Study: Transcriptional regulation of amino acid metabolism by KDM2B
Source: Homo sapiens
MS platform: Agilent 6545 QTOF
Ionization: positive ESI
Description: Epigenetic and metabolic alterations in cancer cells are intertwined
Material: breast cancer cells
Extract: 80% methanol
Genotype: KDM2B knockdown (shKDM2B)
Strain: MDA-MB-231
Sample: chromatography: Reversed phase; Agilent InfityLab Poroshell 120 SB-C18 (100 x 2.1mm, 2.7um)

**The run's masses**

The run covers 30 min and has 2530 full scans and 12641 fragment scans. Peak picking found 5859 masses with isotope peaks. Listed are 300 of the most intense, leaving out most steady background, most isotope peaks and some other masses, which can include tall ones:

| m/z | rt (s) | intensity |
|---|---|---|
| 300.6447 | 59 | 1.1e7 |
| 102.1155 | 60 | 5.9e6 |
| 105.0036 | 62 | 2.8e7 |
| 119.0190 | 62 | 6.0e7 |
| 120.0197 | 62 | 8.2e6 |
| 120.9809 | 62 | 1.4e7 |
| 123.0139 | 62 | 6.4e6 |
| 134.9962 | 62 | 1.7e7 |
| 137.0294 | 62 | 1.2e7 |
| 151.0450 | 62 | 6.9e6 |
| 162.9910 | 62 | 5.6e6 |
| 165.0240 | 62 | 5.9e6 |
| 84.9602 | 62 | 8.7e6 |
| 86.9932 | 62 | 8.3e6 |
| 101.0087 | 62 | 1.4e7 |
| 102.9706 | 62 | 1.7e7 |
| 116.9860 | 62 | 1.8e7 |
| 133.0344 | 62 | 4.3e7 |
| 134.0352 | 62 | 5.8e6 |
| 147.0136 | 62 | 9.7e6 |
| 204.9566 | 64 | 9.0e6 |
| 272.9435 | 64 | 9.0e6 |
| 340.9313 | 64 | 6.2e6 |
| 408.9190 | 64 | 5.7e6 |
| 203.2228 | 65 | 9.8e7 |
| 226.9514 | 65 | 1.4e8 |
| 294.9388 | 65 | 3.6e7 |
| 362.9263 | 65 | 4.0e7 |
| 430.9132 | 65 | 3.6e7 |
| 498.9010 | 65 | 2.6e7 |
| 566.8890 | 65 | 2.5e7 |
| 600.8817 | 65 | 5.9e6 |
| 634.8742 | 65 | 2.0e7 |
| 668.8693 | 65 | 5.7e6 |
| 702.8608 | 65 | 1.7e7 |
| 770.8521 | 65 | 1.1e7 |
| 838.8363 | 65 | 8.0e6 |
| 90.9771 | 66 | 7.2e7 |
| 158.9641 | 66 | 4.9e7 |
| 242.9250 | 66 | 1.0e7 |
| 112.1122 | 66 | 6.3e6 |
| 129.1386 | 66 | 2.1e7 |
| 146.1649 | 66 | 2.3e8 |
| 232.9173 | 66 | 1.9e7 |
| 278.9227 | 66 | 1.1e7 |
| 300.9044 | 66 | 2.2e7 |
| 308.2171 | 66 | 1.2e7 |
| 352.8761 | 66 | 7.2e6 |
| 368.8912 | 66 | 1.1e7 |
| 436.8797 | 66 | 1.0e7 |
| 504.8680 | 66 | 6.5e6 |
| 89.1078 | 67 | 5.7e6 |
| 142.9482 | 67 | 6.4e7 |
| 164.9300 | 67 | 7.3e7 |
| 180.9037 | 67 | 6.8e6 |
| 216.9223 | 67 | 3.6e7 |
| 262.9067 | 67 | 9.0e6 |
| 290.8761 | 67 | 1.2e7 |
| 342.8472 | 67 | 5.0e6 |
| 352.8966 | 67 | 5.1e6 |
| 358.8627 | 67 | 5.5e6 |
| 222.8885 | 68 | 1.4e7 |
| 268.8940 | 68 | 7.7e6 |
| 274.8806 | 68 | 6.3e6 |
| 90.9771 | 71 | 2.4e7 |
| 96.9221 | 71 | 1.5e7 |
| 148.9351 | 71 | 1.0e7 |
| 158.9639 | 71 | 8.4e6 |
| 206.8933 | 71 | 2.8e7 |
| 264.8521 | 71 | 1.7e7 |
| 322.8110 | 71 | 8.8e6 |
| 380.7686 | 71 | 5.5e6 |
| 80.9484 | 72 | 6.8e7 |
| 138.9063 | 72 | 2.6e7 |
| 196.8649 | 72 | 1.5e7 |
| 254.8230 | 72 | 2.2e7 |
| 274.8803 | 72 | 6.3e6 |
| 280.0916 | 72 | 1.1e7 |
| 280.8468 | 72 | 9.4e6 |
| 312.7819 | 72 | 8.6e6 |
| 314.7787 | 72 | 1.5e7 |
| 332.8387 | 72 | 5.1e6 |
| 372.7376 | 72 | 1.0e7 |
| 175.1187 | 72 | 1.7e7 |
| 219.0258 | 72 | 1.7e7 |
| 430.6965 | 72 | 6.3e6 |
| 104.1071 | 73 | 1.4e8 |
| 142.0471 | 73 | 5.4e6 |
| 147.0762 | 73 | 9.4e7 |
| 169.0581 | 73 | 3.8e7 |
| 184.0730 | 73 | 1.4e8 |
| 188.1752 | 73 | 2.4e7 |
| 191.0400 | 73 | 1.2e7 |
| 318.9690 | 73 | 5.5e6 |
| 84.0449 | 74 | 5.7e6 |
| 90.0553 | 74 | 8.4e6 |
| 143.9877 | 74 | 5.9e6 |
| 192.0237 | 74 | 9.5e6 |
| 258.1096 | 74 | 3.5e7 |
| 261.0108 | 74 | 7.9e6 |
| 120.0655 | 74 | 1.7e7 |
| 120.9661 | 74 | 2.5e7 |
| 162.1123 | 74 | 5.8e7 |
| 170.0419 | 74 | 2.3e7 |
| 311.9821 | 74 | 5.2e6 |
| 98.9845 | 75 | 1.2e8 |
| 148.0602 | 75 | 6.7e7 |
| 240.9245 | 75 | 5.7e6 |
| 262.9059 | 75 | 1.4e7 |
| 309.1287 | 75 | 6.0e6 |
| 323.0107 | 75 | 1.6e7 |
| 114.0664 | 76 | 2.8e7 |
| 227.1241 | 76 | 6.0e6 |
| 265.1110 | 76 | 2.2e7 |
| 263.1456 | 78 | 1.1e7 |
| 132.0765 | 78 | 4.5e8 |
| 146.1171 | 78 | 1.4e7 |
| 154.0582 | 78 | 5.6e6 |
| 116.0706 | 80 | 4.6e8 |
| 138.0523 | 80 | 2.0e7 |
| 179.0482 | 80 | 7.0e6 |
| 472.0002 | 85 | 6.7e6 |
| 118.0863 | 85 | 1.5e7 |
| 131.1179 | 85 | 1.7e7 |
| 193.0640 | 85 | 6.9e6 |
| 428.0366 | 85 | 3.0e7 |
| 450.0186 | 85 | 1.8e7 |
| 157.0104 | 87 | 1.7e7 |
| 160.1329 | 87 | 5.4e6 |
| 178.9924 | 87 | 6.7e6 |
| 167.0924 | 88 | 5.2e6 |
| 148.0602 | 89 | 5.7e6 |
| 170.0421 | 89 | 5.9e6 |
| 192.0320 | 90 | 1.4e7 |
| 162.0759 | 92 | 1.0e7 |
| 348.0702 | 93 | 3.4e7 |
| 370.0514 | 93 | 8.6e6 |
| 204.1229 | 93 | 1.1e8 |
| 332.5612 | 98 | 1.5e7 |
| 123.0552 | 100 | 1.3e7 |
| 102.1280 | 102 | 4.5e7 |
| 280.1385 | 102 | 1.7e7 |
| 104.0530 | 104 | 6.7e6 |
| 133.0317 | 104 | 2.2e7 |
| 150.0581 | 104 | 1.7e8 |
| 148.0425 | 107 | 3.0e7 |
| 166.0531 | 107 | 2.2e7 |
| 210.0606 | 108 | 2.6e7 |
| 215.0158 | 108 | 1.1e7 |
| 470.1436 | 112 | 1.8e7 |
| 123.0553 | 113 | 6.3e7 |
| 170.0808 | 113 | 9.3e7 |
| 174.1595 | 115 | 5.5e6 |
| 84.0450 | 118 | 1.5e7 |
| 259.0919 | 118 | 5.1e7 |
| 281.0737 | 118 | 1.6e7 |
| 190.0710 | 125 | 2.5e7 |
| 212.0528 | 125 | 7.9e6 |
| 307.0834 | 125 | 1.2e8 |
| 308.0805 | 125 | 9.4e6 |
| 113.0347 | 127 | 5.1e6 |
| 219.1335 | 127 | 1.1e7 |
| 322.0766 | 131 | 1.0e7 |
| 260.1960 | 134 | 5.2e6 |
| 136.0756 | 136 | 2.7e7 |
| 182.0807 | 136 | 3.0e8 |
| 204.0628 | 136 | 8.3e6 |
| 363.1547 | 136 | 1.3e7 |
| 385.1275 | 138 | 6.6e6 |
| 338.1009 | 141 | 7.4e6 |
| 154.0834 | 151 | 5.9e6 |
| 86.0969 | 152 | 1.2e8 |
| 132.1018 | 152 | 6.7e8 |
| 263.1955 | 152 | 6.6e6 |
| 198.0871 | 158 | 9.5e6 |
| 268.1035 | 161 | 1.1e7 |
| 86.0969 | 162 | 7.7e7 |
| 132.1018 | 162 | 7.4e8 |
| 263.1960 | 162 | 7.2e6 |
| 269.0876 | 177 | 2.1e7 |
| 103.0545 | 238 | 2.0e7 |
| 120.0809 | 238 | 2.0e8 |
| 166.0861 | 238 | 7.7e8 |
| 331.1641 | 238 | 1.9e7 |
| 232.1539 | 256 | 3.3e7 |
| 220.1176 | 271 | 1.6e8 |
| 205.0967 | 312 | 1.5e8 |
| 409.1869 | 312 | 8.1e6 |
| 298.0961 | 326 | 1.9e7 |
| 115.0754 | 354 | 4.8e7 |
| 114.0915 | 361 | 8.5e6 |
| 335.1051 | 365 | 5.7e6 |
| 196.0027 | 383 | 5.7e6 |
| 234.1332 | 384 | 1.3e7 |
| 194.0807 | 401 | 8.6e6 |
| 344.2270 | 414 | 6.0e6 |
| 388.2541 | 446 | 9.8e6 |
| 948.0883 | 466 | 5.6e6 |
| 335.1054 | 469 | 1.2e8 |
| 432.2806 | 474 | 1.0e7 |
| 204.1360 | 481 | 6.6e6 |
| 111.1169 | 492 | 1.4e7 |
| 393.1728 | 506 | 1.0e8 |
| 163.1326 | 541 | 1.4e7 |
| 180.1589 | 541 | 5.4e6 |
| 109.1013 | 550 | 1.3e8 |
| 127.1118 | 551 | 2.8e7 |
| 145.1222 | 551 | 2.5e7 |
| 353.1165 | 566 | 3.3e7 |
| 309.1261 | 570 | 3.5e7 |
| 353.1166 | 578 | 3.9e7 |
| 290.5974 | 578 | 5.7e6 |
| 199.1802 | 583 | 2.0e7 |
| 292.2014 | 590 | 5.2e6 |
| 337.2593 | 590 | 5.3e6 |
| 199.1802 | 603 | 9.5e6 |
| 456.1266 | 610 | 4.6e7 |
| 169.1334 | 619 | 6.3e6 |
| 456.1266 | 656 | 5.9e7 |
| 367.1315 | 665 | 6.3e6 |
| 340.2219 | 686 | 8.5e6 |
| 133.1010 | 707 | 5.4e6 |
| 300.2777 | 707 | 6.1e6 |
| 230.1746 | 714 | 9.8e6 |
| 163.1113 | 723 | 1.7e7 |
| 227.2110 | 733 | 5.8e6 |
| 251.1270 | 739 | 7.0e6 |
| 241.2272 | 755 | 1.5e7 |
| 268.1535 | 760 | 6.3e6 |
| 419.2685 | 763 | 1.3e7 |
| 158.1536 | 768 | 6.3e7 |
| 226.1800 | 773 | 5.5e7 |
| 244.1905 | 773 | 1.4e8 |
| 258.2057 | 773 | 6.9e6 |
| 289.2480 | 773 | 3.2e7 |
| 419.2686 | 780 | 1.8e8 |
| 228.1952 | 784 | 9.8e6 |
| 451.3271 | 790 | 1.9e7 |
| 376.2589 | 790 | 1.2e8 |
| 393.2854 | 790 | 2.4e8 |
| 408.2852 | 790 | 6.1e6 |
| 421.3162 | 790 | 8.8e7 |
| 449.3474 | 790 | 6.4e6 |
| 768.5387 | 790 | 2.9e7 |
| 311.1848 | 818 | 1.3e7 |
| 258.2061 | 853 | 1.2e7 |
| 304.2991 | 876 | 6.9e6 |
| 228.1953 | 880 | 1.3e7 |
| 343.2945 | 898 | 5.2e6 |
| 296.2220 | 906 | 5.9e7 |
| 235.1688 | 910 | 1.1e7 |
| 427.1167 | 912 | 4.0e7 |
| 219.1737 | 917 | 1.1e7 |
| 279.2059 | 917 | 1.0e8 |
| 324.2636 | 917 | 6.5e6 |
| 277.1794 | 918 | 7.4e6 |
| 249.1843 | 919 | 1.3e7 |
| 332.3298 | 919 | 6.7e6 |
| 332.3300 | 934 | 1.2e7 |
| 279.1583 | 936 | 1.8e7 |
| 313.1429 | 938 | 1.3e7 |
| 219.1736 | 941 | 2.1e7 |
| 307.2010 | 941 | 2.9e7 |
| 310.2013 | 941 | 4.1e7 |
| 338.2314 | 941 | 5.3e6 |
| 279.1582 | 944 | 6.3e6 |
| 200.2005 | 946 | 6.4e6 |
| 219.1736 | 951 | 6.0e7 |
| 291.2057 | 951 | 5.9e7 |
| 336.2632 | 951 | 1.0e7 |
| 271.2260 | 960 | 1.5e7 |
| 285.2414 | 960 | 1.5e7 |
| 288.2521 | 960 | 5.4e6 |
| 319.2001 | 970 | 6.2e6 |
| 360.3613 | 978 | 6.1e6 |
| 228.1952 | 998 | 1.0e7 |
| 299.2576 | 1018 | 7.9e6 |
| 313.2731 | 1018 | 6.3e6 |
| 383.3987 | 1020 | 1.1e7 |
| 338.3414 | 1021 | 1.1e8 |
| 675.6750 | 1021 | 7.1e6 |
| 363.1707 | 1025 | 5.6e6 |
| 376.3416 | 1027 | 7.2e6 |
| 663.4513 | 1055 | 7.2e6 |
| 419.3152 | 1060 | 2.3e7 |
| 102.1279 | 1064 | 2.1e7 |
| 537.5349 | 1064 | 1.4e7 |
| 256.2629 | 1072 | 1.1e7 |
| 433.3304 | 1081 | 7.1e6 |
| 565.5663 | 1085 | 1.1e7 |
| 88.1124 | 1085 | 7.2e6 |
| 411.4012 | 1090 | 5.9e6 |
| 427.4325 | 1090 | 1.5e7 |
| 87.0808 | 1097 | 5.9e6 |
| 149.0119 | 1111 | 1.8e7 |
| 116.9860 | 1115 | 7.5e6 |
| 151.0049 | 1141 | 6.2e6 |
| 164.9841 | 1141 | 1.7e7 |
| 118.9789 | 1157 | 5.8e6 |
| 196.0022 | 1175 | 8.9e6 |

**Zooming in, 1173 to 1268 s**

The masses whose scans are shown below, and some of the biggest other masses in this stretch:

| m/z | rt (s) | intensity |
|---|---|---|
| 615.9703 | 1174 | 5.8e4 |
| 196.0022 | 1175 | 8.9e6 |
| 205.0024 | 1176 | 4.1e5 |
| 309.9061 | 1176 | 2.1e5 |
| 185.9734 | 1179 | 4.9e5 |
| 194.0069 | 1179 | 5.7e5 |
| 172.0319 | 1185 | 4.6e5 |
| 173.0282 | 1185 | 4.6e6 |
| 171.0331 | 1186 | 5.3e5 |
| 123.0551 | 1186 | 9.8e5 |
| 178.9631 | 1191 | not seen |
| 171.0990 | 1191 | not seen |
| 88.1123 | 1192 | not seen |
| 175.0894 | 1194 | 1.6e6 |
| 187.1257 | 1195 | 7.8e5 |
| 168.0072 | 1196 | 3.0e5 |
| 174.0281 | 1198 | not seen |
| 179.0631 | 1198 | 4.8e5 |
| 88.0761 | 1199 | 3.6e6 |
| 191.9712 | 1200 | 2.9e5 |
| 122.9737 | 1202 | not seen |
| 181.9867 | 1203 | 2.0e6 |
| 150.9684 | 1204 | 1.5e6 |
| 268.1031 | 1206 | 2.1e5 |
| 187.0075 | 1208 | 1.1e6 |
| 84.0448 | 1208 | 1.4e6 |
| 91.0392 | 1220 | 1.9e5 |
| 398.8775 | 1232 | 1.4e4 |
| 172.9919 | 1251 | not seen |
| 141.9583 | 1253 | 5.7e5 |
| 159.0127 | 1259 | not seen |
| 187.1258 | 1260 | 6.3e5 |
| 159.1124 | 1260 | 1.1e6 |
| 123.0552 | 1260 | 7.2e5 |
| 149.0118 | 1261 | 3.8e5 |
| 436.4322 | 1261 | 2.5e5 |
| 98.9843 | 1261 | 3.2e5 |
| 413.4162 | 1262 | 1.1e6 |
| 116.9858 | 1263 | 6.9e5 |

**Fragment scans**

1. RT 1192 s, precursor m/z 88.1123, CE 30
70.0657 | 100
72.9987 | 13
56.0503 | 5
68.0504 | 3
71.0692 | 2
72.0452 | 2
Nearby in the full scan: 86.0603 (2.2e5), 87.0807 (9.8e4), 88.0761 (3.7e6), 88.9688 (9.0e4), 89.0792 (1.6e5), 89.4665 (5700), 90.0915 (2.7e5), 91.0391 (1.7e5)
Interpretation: Not annotated.

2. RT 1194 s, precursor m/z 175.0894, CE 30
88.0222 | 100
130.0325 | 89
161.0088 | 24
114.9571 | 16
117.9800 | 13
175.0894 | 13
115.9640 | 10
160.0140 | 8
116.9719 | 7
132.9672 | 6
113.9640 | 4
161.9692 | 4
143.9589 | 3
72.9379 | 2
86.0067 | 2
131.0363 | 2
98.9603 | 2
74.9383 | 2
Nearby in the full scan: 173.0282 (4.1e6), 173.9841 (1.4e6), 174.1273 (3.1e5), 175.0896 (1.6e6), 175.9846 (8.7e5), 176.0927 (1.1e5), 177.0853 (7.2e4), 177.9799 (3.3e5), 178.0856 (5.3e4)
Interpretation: Likely formula C7H14N2OS ([M+H]+, ion C7H15N2OS+).
Fragment ions: 88.0222 = C3H6NS+ loss of C4H9NO; 130.0325 = C5H8NOS+ loss of C2H7N; 175.0894 = C7H15N2OS+ precursor
Chance of each structure for C7H14N2OS [M+H]+: 0.36 N,N-dimethylmorpholine-4-carbothioamide, CN(C)C(=S)N1CCOCC1; 0.64 something else

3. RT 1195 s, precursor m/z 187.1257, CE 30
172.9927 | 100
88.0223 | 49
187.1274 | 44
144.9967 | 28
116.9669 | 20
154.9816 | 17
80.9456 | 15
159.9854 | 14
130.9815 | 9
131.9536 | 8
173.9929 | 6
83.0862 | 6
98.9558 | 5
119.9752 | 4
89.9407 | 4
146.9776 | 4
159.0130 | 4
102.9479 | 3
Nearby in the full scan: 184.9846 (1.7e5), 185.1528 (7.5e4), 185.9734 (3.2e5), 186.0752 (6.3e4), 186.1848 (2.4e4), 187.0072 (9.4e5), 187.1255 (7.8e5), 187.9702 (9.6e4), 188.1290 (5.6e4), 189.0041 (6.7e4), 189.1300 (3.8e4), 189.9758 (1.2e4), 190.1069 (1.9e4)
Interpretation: Likely formula C9H18N2S ([M+H]+, ion C9H19N2S+). Some main peaks are unassigned, so the spectrum may be mixed. The spectrum may be mixed.

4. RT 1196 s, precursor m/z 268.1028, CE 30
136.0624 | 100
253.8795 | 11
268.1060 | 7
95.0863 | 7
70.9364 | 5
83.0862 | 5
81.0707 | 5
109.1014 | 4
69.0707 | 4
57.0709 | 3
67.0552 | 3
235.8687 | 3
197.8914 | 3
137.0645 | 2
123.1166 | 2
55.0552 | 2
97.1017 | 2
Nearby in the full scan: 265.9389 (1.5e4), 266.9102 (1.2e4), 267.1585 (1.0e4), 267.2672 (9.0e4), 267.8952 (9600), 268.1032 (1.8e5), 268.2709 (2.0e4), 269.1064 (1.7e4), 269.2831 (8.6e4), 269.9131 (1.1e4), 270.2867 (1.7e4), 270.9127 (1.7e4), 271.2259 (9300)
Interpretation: Tentatively Adenosine, Nc1ncnc2c1ncn2C1OC(CO)C(O)C1O (C10H13N5O4, [M+H]+). Likely class: Purine nucleosides.
Fragment ions: 69.0707 = C5H9+ loss of C5H5N5O4; 81.0707 = C6H9+ loss of C4H5N5O4; 83.0862 = C6H11+ loss of C4H3N5O4; 95.0863 = C7H11+ loss of C3H3N5O4; 136.0624 = C5H6N5+ loss of C5H8O4; 268.1060 = C10H14N5O4+ precursor
Chance of each structure for C10H13N5O4 [M+H]+: 0.53 Adenosine, Nc1ncnc2c1ncn2C1OC(CO)C(O)C1O; 0.47 something else

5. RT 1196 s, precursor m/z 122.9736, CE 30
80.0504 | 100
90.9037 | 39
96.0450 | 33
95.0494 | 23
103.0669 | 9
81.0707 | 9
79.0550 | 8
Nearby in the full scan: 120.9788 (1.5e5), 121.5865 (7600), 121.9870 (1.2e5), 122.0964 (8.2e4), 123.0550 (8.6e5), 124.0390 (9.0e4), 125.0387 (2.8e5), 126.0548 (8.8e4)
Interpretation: Not annotated.

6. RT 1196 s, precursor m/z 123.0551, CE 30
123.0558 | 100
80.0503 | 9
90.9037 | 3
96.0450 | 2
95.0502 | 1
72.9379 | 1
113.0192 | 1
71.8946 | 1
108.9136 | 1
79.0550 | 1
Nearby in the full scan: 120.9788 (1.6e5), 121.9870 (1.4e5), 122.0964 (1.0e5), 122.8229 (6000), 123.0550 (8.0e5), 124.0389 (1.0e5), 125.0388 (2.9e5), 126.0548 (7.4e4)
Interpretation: Tentatively Nicotinamide, NC(=O)c1cccnc1 (C6H6N2O, [M+H]+). Likely class: Pyridines and derivatives.
Fragment ions: 80.0503 = C5H6N+ loss of HNCO; 96.0450 = C5H6NO+ loss of HCN; 123.0558 = C6H7N2O+ precursor
Chance of each structure for C6H6N2O [M+H]+: 0.54 Nicotinamide, NC(=O)c1cccnc1; 0.05 Isonicotinamide, NC(=O)c1ccncc1; 0.41 something else

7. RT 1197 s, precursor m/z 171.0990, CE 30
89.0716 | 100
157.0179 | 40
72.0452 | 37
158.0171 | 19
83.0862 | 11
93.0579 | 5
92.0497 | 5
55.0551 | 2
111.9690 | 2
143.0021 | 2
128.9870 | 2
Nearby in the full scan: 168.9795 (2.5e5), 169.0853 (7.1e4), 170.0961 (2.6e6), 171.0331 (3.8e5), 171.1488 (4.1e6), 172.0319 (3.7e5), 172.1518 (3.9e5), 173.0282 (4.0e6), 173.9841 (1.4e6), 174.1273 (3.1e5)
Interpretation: Ion formula probably C12H12N+. The selected precursor is its M+1 isotope peak.

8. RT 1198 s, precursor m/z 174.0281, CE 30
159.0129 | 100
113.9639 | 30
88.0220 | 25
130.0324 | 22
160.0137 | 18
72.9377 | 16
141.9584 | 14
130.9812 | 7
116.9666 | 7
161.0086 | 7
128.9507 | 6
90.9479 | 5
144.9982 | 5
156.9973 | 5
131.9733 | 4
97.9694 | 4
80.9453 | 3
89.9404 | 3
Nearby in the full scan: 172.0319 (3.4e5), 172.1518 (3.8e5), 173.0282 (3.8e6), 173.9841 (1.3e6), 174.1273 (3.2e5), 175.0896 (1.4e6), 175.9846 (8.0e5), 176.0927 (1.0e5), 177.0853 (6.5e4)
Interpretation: Likely inorganic or metal-containing ion.

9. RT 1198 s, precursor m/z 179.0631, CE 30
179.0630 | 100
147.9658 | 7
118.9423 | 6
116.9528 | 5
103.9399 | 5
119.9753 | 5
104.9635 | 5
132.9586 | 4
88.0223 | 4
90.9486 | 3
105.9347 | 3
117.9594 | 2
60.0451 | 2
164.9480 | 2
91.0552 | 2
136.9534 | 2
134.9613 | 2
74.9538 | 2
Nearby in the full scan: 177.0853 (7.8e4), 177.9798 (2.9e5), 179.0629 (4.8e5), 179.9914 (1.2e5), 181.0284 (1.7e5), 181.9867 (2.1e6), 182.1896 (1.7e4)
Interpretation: Likely inorganic or metal-containing ion.

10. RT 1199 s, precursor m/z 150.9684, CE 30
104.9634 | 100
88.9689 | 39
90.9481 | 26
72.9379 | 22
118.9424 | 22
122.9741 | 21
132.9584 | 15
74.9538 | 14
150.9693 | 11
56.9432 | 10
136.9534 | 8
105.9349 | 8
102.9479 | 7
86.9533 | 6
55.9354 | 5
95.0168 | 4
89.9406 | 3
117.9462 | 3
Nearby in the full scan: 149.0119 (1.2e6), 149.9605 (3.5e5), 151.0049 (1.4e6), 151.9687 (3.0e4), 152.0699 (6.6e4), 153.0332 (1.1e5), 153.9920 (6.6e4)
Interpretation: Likely inorganic or metal-containing ion.

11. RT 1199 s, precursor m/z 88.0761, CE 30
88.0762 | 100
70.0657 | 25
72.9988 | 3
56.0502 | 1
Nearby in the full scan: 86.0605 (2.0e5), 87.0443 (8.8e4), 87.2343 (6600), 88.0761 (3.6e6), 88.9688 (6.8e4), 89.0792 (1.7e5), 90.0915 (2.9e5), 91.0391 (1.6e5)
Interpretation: The ion is C4H10NO+.
Fragment ions: 56.0502 = C3H6N+ loss of CH4O; 70.0657 = C4H8N+ loss of H2O; 88.0762 = C4H10NO+ precursor
Chance of each structure: 0.28 Diethanolamine, OCCNCCO as [M+H-H2O]+; 0.05 1,2-dimethylaziridin-2-ol, CN1CC1(C)O as [M+H]+; 0.04 2-(1-Aziridinyl)ethanol, OCCN1CC1 as [M+H]+; 0.63 something else

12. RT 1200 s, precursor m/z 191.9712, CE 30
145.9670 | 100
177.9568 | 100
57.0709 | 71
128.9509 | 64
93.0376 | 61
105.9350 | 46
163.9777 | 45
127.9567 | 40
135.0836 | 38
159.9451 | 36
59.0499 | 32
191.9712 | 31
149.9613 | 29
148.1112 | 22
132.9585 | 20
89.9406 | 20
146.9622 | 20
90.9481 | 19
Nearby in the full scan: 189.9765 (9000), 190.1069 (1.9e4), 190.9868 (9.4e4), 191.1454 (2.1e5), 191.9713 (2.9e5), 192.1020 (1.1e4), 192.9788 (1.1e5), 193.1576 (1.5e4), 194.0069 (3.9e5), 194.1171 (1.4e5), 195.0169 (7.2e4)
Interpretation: Likely inorganic or metal-containing ion.

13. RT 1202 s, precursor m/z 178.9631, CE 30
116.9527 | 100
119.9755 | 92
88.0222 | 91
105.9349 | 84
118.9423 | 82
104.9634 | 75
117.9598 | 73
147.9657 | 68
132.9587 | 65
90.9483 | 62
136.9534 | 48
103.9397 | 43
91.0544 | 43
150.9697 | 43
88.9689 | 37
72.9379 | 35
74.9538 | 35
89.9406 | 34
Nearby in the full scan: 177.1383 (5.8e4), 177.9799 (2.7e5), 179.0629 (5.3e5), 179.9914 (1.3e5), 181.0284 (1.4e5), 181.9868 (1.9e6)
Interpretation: Likely inorganic or metal-containing ion.

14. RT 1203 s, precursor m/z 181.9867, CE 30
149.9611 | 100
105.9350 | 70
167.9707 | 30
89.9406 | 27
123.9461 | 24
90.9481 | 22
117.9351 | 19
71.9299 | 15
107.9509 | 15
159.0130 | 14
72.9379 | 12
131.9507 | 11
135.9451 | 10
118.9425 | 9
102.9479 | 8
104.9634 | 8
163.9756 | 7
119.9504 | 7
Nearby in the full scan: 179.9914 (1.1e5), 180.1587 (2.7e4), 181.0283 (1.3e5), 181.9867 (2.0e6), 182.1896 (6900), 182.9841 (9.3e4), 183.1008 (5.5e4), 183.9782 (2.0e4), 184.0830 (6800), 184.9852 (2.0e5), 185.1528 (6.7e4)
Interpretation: Likely inorganic or metal-containing ion.

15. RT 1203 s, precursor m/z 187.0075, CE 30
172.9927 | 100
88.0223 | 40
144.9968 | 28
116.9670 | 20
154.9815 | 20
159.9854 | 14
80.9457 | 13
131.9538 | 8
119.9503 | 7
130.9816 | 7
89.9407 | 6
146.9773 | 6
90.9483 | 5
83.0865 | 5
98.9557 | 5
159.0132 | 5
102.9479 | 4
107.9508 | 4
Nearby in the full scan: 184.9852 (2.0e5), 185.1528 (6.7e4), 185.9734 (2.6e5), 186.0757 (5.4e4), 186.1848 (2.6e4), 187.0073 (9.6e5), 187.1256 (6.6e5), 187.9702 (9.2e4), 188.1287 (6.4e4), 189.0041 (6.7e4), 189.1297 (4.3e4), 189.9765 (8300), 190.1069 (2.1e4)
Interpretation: Neutral losses: CH4O to 154.9815, C2H2O to 144.9968.

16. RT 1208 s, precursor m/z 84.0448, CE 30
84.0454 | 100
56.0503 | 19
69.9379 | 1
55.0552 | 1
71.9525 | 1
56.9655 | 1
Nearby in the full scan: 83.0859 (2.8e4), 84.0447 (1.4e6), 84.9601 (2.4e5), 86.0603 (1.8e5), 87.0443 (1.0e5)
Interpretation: Neutral losses: CO to 56.0503. Low-mass fragments fit 56.0503 C3H6N+.

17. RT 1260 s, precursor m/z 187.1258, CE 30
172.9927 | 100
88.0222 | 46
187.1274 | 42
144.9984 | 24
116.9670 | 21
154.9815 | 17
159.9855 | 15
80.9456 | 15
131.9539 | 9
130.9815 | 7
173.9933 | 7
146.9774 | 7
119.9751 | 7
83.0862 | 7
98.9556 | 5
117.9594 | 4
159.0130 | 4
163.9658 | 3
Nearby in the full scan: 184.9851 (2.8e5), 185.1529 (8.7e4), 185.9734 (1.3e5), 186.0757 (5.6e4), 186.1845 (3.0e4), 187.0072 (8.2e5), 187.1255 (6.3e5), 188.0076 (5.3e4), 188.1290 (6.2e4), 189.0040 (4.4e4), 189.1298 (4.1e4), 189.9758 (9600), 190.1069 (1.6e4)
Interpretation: Likely formula C9H18N2S ([M+H]+, ion C9H19N2S+). Some main peaks are unassigned, so the spectrum may be mixed. The spectrum may be mixed.

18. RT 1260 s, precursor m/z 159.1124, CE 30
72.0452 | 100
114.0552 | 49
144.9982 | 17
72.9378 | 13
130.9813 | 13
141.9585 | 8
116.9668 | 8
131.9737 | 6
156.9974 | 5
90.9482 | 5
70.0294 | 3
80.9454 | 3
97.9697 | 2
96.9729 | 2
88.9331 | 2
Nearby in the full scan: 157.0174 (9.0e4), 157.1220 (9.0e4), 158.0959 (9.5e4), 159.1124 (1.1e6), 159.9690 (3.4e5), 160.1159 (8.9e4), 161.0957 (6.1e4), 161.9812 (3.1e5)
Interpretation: [M+H]+ of C7H14N2O2; a weak lead is N,N-dimethylmorpholine-4-carboxamide, CN(C)C(=O)N1CCOCC1 or something close to it.
Fragment ions: 72.0452 = C3H6NO+ loss of C4H9NO; 114.0552 = C5H8NO2+ loss of C2H7N
Chance of each structure for C7H14N2O2 [M+H]+: 0.48 N,N-dimethylmorpholine-4-carboxamide, CN(C)C(=O)N1CCOCC1; 0.52 something else

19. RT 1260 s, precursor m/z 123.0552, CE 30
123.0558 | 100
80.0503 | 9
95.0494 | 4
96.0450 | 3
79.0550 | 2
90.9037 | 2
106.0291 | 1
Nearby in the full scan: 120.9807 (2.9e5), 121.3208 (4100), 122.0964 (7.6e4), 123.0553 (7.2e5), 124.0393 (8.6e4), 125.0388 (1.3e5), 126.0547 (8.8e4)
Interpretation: Tentatively Nicotinamide, NC(=O)c1cccnc1 (C6H6N2O, [M+H]+). Likely class: Pyridines and derivatives.
Fragment ions: 80.0503 = C5H6N+ loss of HNCO; 96.0450 = C5H6NO+ loss of HCN; 106.0291 = C6H4NO+ loss of NH3; 123.0558 = C6H7N2O+ precursor
Chance of each structure for C6H6N2O [M+H]+: 0.55 Nicotinamide, NC(=O)c1cccnc1; 0.05 Isonicotinamide, NC(=O)c1ccncc1; 0.40 something else

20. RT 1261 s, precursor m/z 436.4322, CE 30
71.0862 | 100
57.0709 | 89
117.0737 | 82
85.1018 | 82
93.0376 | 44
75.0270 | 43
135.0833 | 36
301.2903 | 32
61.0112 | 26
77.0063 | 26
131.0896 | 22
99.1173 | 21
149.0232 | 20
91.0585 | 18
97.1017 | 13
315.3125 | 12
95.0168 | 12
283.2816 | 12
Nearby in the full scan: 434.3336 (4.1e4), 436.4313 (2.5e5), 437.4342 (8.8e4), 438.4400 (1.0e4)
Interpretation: Low-mass fragments fit 99.1173 C7H15+, 97.1017 C7H13+, 85.1018 C6H13+, 71.0862 C5H11+.

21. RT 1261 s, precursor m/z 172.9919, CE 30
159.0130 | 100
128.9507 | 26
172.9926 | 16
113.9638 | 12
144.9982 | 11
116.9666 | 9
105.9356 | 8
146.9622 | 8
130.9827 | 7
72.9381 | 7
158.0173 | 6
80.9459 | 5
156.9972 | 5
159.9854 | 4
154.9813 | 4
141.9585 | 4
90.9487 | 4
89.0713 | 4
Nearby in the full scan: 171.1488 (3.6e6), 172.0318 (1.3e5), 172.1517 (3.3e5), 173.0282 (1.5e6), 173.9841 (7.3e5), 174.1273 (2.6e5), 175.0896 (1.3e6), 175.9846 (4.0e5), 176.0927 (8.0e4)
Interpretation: Likely inorganic or metal-containing ion.

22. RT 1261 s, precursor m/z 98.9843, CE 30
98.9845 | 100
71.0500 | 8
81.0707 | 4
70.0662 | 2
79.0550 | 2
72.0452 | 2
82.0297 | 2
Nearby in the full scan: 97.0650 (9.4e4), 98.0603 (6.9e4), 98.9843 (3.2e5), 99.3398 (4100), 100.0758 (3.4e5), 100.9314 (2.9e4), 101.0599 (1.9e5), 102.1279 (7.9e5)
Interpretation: Not annotated.

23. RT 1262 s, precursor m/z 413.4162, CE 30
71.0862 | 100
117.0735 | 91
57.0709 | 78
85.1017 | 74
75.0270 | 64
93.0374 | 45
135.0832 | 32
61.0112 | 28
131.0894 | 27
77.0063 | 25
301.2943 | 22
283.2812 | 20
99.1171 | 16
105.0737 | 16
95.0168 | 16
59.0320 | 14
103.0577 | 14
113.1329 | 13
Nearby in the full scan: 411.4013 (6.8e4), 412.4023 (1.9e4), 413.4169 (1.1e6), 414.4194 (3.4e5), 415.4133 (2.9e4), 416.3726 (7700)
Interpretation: Low-mass fragments fit 113.1329 C8H17+, 99.1171 C7H15+, 85.1017 C6H13+, 71.0862 C5H11+.

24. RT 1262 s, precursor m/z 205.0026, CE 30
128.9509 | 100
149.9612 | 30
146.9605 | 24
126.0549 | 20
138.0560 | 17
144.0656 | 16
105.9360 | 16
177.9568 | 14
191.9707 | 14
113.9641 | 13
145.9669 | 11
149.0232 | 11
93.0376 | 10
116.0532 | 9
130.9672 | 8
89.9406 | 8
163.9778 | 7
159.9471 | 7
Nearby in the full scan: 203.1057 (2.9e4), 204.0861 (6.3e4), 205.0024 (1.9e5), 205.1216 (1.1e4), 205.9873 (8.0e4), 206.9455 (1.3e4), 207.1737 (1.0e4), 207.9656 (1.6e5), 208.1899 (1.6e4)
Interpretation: Likely inorganic or metal-containing ion.

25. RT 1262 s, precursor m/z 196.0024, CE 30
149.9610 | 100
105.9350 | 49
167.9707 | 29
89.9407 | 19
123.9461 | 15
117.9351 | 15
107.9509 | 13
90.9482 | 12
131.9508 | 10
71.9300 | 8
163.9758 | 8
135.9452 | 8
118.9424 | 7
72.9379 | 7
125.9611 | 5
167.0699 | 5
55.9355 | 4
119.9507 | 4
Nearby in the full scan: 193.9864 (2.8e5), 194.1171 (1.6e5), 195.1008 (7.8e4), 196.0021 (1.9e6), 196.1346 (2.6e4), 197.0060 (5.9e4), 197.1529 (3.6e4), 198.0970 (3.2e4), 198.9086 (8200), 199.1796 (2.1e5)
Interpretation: Likely inorganic or metal-containing ion.

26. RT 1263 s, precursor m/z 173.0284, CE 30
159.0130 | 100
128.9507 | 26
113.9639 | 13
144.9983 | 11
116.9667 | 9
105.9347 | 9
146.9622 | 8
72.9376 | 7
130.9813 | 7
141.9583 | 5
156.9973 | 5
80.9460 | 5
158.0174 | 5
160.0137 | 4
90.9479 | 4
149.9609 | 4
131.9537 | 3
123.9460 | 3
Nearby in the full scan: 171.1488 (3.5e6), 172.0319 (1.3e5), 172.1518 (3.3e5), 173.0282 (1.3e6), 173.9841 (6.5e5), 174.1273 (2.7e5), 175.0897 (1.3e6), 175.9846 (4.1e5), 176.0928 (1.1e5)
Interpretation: Likely inorganic or metal-containing ion.

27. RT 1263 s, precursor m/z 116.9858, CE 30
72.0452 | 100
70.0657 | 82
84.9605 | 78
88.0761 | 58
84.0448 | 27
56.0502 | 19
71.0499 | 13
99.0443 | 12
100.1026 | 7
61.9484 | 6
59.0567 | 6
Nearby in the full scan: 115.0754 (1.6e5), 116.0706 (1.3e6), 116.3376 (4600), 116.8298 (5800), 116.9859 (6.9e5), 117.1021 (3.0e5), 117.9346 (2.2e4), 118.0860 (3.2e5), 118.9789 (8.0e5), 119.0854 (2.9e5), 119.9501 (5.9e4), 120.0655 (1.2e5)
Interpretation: Neutral losses: CH4O to 84.9605.

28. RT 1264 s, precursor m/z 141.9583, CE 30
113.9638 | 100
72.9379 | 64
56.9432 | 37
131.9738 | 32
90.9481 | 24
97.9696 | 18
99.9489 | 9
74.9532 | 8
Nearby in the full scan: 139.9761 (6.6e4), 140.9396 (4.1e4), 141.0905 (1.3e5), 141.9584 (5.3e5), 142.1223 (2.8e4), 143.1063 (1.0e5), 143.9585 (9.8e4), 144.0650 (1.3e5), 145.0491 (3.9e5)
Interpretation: Likely inorganic or metal-containing ion.

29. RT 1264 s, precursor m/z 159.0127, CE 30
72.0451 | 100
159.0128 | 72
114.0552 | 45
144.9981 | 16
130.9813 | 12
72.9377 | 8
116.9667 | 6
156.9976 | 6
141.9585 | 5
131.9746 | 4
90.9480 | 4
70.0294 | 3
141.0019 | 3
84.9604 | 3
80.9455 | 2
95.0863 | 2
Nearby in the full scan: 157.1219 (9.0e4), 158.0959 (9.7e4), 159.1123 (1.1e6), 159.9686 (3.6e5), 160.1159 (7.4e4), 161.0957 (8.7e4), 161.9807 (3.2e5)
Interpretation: Likely inorganic or metal-containing ion. This scan alone may not settle the call.

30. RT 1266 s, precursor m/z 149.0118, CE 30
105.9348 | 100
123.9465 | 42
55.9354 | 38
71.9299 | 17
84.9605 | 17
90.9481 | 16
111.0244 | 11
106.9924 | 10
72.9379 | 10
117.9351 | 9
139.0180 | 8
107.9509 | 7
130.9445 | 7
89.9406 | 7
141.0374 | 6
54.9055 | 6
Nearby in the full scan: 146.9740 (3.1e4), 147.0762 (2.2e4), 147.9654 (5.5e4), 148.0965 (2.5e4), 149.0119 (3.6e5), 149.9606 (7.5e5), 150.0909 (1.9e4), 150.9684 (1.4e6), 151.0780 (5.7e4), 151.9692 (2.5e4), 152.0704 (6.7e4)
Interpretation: Likely inorganic or metal-containing ion.

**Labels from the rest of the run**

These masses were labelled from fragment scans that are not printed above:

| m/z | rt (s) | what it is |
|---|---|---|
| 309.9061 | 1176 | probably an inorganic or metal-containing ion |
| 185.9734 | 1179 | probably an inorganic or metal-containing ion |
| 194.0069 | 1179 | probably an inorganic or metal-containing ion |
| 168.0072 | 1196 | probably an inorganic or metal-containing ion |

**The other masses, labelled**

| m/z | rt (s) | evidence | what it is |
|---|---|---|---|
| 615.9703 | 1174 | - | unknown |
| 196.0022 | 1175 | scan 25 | probably an inorganic or metal-containing ion |
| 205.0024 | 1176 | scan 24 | probably an inorganic or metal-containing ion |
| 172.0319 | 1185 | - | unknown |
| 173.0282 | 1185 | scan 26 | probably an inorganic or metal-containing ion |
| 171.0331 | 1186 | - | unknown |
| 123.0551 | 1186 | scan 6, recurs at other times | tentatively Nicotinamide, C6H6N2O [M+H]+ (perhaps background, or a peak's tail) |
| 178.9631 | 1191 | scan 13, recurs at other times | probably an inorganic or metal-containing ion (not in the survey scan, so doubtful) (perhaps background, or a peak's tail) |
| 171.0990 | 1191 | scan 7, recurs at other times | perhaps an isotope peak of C12H12N+ (not in the survey scan, so doubtful) (perhaps background, or a peak's tail) |
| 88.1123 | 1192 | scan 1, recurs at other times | unknown (perhaps background, or a peak's tail) |
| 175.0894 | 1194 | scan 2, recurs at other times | probably C7H14N2OS [M+H]+ (perhaps background, or a peak's tail) |
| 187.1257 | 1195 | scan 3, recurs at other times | probably C9H18N2S [M+H]+ (the spectrum may be mixed) (perhaps background, or a peak's tail) |
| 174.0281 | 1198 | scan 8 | probably an inorganic or metal-containing ion (not in the survey scan, so doubtful) |
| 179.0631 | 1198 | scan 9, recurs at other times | probably an inorganic or metal-containing ion (perhaps background, or a peak's tail) |
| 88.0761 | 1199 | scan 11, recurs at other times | C4H10NO+ (perhaps background, or a peak's tail) |
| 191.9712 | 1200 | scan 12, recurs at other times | probably an inorganic or metal-containing ion (perhaps background, or a peak's tail) |
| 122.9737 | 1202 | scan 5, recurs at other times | unknown (perhaps background, or a peak's tail) |
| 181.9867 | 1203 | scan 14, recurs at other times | probably an inorganic or metal-containing ion (perhaps background, or a peak's tail) |
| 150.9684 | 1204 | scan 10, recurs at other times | probably an inorganic or metal-containing ion (perhaps background, or a peak's tail) |
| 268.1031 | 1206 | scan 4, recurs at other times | tentatively Adenosine, C10H13N5O4 [M+H]+ (perhaps background, or a peak's tail) |
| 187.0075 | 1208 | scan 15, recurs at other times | unknown (perhaps background, or a peak's tail) |
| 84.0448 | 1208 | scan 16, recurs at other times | unknown (perhaps background, or a peak's tail) |
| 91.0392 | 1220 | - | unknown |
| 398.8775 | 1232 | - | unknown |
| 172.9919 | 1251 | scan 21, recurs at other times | probably an inorganic or metal-containing ion (not in the survey scan, so doubtful) (perhaps background, or a peak's tail) |
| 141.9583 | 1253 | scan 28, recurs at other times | probably an inorganic or metal-containing ion (perhaps background, or a peak's tail) |
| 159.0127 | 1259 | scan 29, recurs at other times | probably an inorganic or metal-containing ion (not in the survey scan, so doubtful) (perhaps background, or a peak's tail) |
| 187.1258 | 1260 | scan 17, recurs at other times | probably C9H18N2S [M+H]+ (the spectrum may be mixed) (perhaps background, or a peak's tail) |
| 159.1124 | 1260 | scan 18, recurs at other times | tentatively N,N-dimethylmorpholine-4-carboxamide or an isomer, C7H14N2O2 [M+H]+ (perhaps background, or a peak's tail) |
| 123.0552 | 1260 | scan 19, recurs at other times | tentatively Nicotinamide, C6H6N2O [M+H]+ (perhaps background, or a peak's tail) |
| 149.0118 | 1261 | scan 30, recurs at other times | probably an inorganic or metal-containing ion (perhaps background, or a peak's tail) |
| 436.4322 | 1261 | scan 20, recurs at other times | unknown (perhaps background, or a peak's tail) |
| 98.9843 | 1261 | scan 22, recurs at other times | unknown (perhaps background, or a peak's tail) |
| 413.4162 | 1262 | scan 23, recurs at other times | unknown (perhaps background, or a peak's tail) |
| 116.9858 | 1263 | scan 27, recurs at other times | unknown (perhaps background, or a peak's tail) |